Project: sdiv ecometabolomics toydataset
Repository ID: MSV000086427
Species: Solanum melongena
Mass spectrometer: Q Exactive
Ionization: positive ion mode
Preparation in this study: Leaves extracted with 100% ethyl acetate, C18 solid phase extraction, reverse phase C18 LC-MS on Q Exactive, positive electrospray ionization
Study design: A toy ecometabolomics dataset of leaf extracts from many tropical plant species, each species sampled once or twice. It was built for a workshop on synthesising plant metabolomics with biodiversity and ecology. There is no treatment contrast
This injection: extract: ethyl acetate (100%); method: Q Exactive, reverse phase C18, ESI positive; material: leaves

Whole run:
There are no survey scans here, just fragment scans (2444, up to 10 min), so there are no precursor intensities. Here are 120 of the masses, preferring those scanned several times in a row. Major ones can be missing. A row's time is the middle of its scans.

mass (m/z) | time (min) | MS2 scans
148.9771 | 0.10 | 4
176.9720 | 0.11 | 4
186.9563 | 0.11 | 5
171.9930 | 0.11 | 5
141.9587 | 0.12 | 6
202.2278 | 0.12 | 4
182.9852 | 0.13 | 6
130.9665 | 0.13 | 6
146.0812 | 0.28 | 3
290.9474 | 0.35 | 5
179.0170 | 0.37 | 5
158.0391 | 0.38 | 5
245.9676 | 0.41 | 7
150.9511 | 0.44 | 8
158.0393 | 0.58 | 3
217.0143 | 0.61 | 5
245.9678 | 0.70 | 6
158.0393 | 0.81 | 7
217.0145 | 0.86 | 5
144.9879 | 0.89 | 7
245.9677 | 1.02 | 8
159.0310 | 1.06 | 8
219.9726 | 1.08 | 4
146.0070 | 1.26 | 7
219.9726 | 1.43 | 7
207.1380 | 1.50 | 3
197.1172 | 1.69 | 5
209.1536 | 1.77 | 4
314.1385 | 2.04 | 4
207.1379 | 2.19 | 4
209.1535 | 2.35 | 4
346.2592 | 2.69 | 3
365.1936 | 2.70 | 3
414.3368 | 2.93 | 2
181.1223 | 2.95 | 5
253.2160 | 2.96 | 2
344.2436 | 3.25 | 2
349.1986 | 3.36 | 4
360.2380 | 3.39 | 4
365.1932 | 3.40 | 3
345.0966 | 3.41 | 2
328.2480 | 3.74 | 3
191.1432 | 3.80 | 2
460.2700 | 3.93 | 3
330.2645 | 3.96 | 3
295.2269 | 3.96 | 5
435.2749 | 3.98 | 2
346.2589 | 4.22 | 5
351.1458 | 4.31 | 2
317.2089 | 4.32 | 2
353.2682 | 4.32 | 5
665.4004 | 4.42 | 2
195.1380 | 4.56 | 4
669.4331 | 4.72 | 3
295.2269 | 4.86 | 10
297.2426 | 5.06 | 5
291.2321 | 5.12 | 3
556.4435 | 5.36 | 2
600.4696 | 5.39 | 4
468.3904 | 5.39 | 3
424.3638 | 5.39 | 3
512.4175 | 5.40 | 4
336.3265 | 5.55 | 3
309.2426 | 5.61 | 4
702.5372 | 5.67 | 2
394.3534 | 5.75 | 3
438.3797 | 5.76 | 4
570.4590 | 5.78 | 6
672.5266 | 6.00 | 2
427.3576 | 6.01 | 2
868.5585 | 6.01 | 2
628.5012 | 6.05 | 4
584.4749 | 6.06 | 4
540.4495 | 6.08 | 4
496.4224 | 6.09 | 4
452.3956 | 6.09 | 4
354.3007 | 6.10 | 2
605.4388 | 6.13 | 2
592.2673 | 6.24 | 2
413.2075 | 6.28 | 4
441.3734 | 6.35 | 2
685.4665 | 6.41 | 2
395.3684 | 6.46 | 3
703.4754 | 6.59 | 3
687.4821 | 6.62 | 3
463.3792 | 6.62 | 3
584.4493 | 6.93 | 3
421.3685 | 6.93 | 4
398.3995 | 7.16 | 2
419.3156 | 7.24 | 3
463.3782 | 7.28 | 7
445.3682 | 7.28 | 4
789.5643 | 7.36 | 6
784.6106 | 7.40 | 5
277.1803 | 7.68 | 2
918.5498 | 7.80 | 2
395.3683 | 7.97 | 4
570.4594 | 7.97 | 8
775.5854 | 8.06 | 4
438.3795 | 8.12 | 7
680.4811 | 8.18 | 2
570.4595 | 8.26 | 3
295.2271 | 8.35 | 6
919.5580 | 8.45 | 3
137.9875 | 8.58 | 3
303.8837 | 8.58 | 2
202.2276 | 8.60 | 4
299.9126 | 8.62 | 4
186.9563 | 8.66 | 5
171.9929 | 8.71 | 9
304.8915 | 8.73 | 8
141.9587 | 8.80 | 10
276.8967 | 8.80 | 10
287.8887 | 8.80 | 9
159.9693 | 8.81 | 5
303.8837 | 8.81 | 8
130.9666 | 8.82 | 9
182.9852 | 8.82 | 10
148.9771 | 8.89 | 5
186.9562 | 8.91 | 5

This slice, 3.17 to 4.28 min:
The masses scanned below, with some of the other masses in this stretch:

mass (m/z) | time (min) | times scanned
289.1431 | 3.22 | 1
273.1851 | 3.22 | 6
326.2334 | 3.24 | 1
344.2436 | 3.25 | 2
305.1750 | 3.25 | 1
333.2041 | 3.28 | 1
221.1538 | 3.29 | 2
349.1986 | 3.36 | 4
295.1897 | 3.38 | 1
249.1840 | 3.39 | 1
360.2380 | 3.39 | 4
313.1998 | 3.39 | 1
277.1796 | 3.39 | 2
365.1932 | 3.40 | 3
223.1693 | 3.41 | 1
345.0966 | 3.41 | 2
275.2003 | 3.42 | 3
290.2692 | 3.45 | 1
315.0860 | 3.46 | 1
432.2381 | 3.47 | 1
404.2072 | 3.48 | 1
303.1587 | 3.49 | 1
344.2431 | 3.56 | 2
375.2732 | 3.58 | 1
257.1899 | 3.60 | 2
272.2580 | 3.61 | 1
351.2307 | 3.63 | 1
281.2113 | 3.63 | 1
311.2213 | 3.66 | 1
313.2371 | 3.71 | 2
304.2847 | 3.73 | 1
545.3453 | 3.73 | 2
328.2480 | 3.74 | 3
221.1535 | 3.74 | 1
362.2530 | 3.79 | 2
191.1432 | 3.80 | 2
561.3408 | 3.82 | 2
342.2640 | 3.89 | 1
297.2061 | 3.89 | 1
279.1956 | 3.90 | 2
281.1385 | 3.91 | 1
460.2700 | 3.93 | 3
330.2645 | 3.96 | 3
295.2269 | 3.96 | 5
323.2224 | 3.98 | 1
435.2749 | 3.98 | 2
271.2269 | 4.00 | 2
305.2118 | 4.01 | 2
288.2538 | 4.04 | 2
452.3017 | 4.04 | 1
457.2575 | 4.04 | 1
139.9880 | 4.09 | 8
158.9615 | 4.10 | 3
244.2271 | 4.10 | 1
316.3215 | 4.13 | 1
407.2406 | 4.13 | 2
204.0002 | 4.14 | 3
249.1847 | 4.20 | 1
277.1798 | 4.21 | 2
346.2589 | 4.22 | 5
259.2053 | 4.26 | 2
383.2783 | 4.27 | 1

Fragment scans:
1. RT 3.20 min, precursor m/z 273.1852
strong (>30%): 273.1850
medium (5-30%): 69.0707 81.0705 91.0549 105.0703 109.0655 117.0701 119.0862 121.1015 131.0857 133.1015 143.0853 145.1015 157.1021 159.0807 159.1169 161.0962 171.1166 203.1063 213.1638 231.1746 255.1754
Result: Fragments: 231.1746 C16H23O+, 213.1638 C16H21+. The ion is C18H25O2+.

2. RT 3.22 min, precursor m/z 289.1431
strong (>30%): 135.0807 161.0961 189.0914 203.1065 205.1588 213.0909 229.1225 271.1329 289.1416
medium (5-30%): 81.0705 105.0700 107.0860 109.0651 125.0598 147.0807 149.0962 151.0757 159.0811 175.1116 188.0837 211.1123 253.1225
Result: Assigned product ions: 229.1225 C15H17O2+, 213.0909 C14H13O2+, 205.1588 C14H21O+, 203.1065 C13H15O2+, 161.0961 C11H13O+, 135.0807 C9H11O+. The ion is C17H21O4+.
Candidates, with the chance of each: 0.07 CC(=O)OC1c2c(C)coc2CC2=CC(=O)CC(C)C21C as [M+H]+; 0.03 Tenulin, CC1CC2OC(=O)C3(C)C2C(OC3(C)O)C2(C)C(=O)C=CC12 as [M+H-H2O]+; 0.90 something else

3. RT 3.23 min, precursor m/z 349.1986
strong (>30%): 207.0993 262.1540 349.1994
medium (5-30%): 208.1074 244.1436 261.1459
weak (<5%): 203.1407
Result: C18H30NaO5+; most likely C18H30O5 as [M+Na]+. No structure assigned.

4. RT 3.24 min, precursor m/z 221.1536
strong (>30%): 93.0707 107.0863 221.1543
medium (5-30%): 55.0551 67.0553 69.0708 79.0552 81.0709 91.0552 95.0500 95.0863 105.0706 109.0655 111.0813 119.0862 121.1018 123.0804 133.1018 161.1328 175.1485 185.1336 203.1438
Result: Fragments: 119.0862 C9H11+, 107.0863 C8H11+, 93.0707 C7H9+. The ion is C14H21O2+.

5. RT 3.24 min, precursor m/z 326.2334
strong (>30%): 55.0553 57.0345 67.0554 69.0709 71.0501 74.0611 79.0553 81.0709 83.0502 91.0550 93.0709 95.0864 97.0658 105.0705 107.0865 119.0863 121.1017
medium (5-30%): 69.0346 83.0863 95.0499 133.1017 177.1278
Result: Fragments: 81.0709 C6H9+, 79.0553 C6H7+, 71.0501 C4H7O+. The ion is C18H32NO4+.

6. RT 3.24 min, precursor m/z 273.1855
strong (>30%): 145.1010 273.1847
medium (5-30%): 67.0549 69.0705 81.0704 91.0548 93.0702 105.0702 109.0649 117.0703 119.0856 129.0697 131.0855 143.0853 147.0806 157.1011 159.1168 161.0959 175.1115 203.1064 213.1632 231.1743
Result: Fragments: 231.1743 C16H23O+, 157.1011 C12H13+, 145.1010 C11H13+, 131.0855 C10H11+, 117.0703 C9H9+, 91.0548 C7H7+. The ion is C18H25O2+.

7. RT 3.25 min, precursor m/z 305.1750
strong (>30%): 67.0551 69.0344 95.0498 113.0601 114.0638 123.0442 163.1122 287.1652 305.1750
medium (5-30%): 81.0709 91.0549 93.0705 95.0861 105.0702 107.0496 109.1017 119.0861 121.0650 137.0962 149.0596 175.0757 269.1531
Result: Assigned ions: 95.0498 C6H7O+, 69.0344 C4H5O+. The ion is C18H25O4+.

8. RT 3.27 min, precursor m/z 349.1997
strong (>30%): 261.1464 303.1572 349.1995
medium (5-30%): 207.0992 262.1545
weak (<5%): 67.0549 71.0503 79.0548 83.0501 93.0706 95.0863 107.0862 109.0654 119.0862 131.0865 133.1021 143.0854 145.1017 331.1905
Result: Assigned ions: 303.1572 C16H24NaO4+, 261.1464 C14H22NaO3+, 207.0992 C10H16NaO3+. C18H30NaO5+; most likely C18H30O5 as [M+Na]+. No structure assigned.

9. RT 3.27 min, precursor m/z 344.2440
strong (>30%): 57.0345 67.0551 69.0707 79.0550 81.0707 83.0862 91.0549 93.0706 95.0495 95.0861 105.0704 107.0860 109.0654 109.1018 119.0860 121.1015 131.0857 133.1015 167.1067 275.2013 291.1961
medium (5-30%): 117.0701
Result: Assigned ions: 93.0706 C7H9+, 91.0549 C7H7+, 81.0707 C6H9+, 79.0550 C6H7+. C18H34NO5+; most likely C18H30O5 as [M+NH4]+. No structure assigned.

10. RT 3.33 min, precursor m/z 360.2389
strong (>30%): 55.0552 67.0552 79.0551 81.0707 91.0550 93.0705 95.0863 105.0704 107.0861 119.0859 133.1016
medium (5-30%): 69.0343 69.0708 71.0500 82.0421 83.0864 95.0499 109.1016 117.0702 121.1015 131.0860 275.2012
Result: Fragments: 119.0859 C9H11+, 105.0704 C8H9+, 93.0705 C7H9+, 91.0550 C7H7+, 79.0551 C6H7+, 67.0552 C5H7+. C18H34NO6+; most likely C18H30O6 as [M+NH4]+. No structure assigned.

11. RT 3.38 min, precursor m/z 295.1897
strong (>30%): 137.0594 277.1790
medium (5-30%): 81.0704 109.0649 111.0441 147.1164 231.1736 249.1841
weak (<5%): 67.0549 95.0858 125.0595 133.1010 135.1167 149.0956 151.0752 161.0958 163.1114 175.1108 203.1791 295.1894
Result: Losses from the precursor: H2O to 277.1790. Ion formula probably C17H27O4+. This ion alone may not settle the call.

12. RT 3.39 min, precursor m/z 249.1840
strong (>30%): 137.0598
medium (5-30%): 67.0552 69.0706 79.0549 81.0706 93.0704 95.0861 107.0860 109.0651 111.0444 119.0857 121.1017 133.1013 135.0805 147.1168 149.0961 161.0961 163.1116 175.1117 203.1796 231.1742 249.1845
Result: Assigned ions: 203.1796 C15H23+, 161.0961 C11H13O+, 137.0598 C8H9O2+, 111.0444 C6H7O2+, 109.0651 C7H9O+, 81.0706 C6H9+. The ion is C16H25O2+.

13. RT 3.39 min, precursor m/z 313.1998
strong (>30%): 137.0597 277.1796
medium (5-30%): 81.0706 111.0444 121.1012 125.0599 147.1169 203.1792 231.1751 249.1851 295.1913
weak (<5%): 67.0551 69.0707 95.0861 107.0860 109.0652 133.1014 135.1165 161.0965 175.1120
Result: Assigned ions: 295.1913 C17H27O4+, 137.0597 C8H9O2+, 111.0444 C6H7O2+, 81.0706 C6H9+. C17H29O5+; most likely C17H28O5 as [M+H]+. No structure assigned.
Candidates for C17H28O5 [M+H]+, with the chance of each: 0.46 11-(2-hydroxy-3,4-dimethyl-5-oxofuran-2-yl)undecanoic acid, CC1=C(C)C(O)(CCCCCCCCCCC(=O)O)OC1=O; 0.54 something else

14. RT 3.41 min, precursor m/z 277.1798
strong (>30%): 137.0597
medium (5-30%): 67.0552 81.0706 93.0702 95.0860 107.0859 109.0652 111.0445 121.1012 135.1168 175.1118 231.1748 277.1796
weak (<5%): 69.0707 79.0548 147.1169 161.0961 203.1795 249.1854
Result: Elutes with scan 13, and together they fit one molecule, C17H28O5, as [M+H]+ there and [M+H-2H2O]+ here. So this ion is probably C17H25O3+.

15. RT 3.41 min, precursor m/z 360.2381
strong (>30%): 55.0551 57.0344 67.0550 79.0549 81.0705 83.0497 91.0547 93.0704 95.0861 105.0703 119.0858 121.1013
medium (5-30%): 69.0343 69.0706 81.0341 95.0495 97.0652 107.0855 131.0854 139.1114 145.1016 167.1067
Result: Assigned product ions: 91.0547 C7H7+, 79.0549 C6H7+. C18H34NO6+; most likely C18H30O6 as [M+NH4]+. No structure assigned.

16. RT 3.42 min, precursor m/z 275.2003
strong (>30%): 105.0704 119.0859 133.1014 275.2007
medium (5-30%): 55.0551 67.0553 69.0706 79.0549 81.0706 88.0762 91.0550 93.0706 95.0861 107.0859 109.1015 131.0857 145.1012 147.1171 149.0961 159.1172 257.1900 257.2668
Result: Fragment formulas: 133.1014 C10H13+, 119.0859 C9H11+, 105.0704 C8H9+. The ion is C18H27O2+. Class: Fatty Acyls.

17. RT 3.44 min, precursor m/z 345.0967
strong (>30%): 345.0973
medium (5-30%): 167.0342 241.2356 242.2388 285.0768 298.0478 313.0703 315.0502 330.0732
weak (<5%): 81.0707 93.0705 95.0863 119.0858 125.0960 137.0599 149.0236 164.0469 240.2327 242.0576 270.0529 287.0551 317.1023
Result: Fragments: 315.0502 C16H11O7+, 167.0342 C8H7O4+. C18H17O7+; most likely C18H16O7 as [M+H]+. No structure assigned.

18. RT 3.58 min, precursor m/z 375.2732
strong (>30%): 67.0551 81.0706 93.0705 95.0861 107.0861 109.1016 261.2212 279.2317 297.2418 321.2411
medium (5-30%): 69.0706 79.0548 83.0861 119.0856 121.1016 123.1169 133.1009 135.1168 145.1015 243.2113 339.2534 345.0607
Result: Losses from the precursor: 2 H2O to 339.2534. Fragment formulas: 109.1016 C8H13+, 95.0861 C7H11+, 81.0706 C6H9+, 67.0551 C5H7+. C20H39O6+; most likely C20H38O6 as [M+H]+. No structure assigned. Class: Fatty Acyls.

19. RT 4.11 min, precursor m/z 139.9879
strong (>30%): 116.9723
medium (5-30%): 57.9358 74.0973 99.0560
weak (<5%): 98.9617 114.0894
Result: Reads as inorganic or metal-containing ion. This scan alone may not settle the call.

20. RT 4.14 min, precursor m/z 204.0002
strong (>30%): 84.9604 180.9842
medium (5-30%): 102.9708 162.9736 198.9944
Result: Reads as inorganic or metal-containing ion.

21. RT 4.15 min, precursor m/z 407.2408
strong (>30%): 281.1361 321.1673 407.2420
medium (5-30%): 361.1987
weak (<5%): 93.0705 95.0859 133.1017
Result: Fragment formulas: 361.1987 C19H30NaO5+, 321.1673 C16H26NaO5+, 281.1361 C13H22NaO5+. Ion formula probably C21H36NaO6+.

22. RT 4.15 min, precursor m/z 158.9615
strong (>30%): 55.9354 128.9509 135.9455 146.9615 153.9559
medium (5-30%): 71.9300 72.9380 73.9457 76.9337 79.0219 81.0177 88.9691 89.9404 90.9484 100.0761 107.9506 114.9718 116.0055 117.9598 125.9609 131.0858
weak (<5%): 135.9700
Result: Reads as salt cluster ion.

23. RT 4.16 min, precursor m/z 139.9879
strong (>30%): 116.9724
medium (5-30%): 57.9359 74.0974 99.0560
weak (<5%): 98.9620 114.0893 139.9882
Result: Reads as inorganic or metal-containing ion. This scan alone may not settle the call.

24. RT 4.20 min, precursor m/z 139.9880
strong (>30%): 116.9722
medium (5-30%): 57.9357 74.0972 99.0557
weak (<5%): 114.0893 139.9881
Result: Reads as inorganic or metal-containing ion. This scan alone may not settle the call.

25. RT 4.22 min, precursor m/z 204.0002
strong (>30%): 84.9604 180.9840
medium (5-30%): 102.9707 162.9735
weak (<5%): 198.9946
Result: Reads as inorganic or metal-containing ion.

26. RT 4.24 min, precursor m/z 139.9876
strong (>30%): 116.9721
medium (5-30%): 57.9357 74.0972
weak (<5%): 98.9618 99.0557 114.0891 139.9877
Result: Reads as inorganic or metal-containing ion. This scan alone may not settle the call.

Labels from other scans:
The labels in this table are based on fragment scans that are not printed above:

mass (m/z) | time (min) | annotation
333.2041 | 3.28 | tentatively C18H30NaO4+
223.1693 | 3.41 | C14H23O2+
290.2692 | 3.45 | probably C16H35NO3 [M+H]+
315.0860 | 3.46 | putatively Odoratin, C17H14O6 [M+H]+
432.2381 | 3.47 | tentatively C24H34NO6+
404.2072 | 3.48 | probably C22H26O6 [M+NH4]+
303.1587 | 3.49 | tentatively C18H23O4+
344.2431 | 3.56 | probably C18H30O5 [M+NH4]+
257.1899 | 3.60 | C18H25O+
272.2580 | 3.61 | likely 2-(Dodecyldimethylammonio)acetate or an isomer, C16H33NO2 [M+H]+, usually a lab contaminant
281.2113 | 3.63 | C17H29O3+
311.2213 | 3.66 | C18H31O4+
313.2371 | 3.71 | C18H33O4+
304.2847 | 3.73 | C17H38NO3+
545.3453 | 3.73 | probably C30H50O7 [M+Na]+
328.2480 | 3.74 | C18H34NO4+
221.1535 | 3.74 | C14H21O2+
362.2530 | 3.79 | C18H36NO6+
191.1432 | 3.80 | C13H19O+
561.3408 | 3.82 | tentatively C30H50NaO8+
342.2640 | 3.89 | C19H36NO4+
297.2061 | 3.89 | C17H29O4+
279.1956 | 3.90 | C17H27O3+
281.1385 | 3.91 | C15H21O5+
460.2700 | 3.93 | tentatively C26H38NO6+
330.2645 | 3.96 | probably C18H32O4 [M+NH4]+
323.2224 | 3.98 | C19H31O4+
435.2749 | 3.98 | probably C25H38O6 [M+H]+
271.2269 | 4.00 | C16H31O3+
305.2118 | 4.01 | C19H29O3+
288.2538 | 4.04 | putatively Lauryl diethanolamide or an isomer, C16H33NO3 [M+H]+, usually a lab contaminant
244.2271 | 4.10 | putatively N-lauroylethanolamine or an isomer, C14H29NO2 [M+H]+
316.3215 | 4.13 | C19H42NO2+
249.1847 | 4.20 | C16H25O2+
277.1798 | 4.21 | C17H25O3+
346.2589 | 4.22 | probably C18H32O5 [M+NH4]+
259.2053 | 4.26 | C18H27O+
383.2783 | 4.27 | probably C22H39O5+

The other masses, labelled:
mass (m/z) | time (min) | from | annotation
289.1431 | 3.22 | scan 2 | C17H21O4+
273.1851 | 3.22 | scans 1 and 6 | C18H25O2+
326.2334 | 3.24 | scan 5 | C18H32NO4+
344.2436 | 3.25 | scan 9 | probably C18H30O5 [M+NH4]+
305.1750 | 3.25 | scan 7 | C18H25O4+
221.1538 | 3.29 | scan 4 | C14H21O2+
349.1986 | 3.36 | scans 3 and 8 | probably C18H30O5 [M+Na]+
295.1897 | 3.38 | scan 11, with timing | probably [M+H-H2O]+ of the molecule that gives 313.1998 (C17H28O5)
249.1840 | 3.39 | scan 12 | C16H25O2+
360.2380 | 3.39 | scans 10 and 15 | probably C18H30O6 [M+NH4]+
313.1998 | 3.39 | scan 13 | probably C17H28O5 [M+H]+
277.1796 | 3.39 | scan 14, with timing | probably [M+H-2H2O]+ of the molecule that gives 313.1998 (C17H28O5)
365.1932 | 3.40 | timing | probably [M+Na]+ of the molecule that gives 360.2380 (C18H30O6)
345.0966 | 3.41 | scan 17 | probably C18H16O7 [M+H]+
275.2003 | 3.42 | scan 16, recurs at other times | C18H27O2+ (perhaps background, or a peak's tail)
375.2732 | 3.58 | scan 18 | probably C20H38O6 [M+H]+
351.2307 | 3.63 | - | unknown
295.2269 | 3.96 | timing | probably [M+H-H2O]+ of the molecule that gives 330.2645 (C18H32O4)
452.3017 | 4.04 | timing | probably [M+NH4]+ of the molecule that gives 435.2749 (C25H38O6)
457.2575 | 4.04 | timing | probably [M+Na]+ of the molecule that gives 435.2749 (C25H38O6)
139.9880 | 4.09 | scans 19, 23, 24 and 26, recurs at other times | probably an inorganic or metal-containing ion (perhaps background, or a peak's tail)
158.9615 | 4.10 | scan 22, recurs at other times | probably a salt cluster ion (perhaps background, or a peak's tail)
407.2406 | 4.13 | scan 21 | tentatively C21H36NaO6+
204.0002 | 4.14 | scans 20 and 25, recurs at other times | probably an inorganic or metal-containing ion (perhaps background, or a peak's tail)

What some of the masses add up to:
- At 3.39 min, 2 masses probably come from one molecule, C18H30O6: 360.2380 [M+NH4]+ and 365.1932 [M+Na]+.
- At 3.39 min, 3 masses probably come from one molecule, C17H28O5: 313.1998 [M+H]+, 295.1897 [M+H-H2O]+ and 277.1796 [M+H-2H2O]+.
- At 3.96 min, 2 masses probably come from one molecule, C18H32O4: 330.2645 [M+NH4]+ and 295.2269 [M+H-H2O]+.
- At 3.98 min, 3 masses probably come from one molecule, C25H38O6: 435.2749 [M+H]+, 457.2575 [M+Na]+ and 452.3017 [M+NH4]+.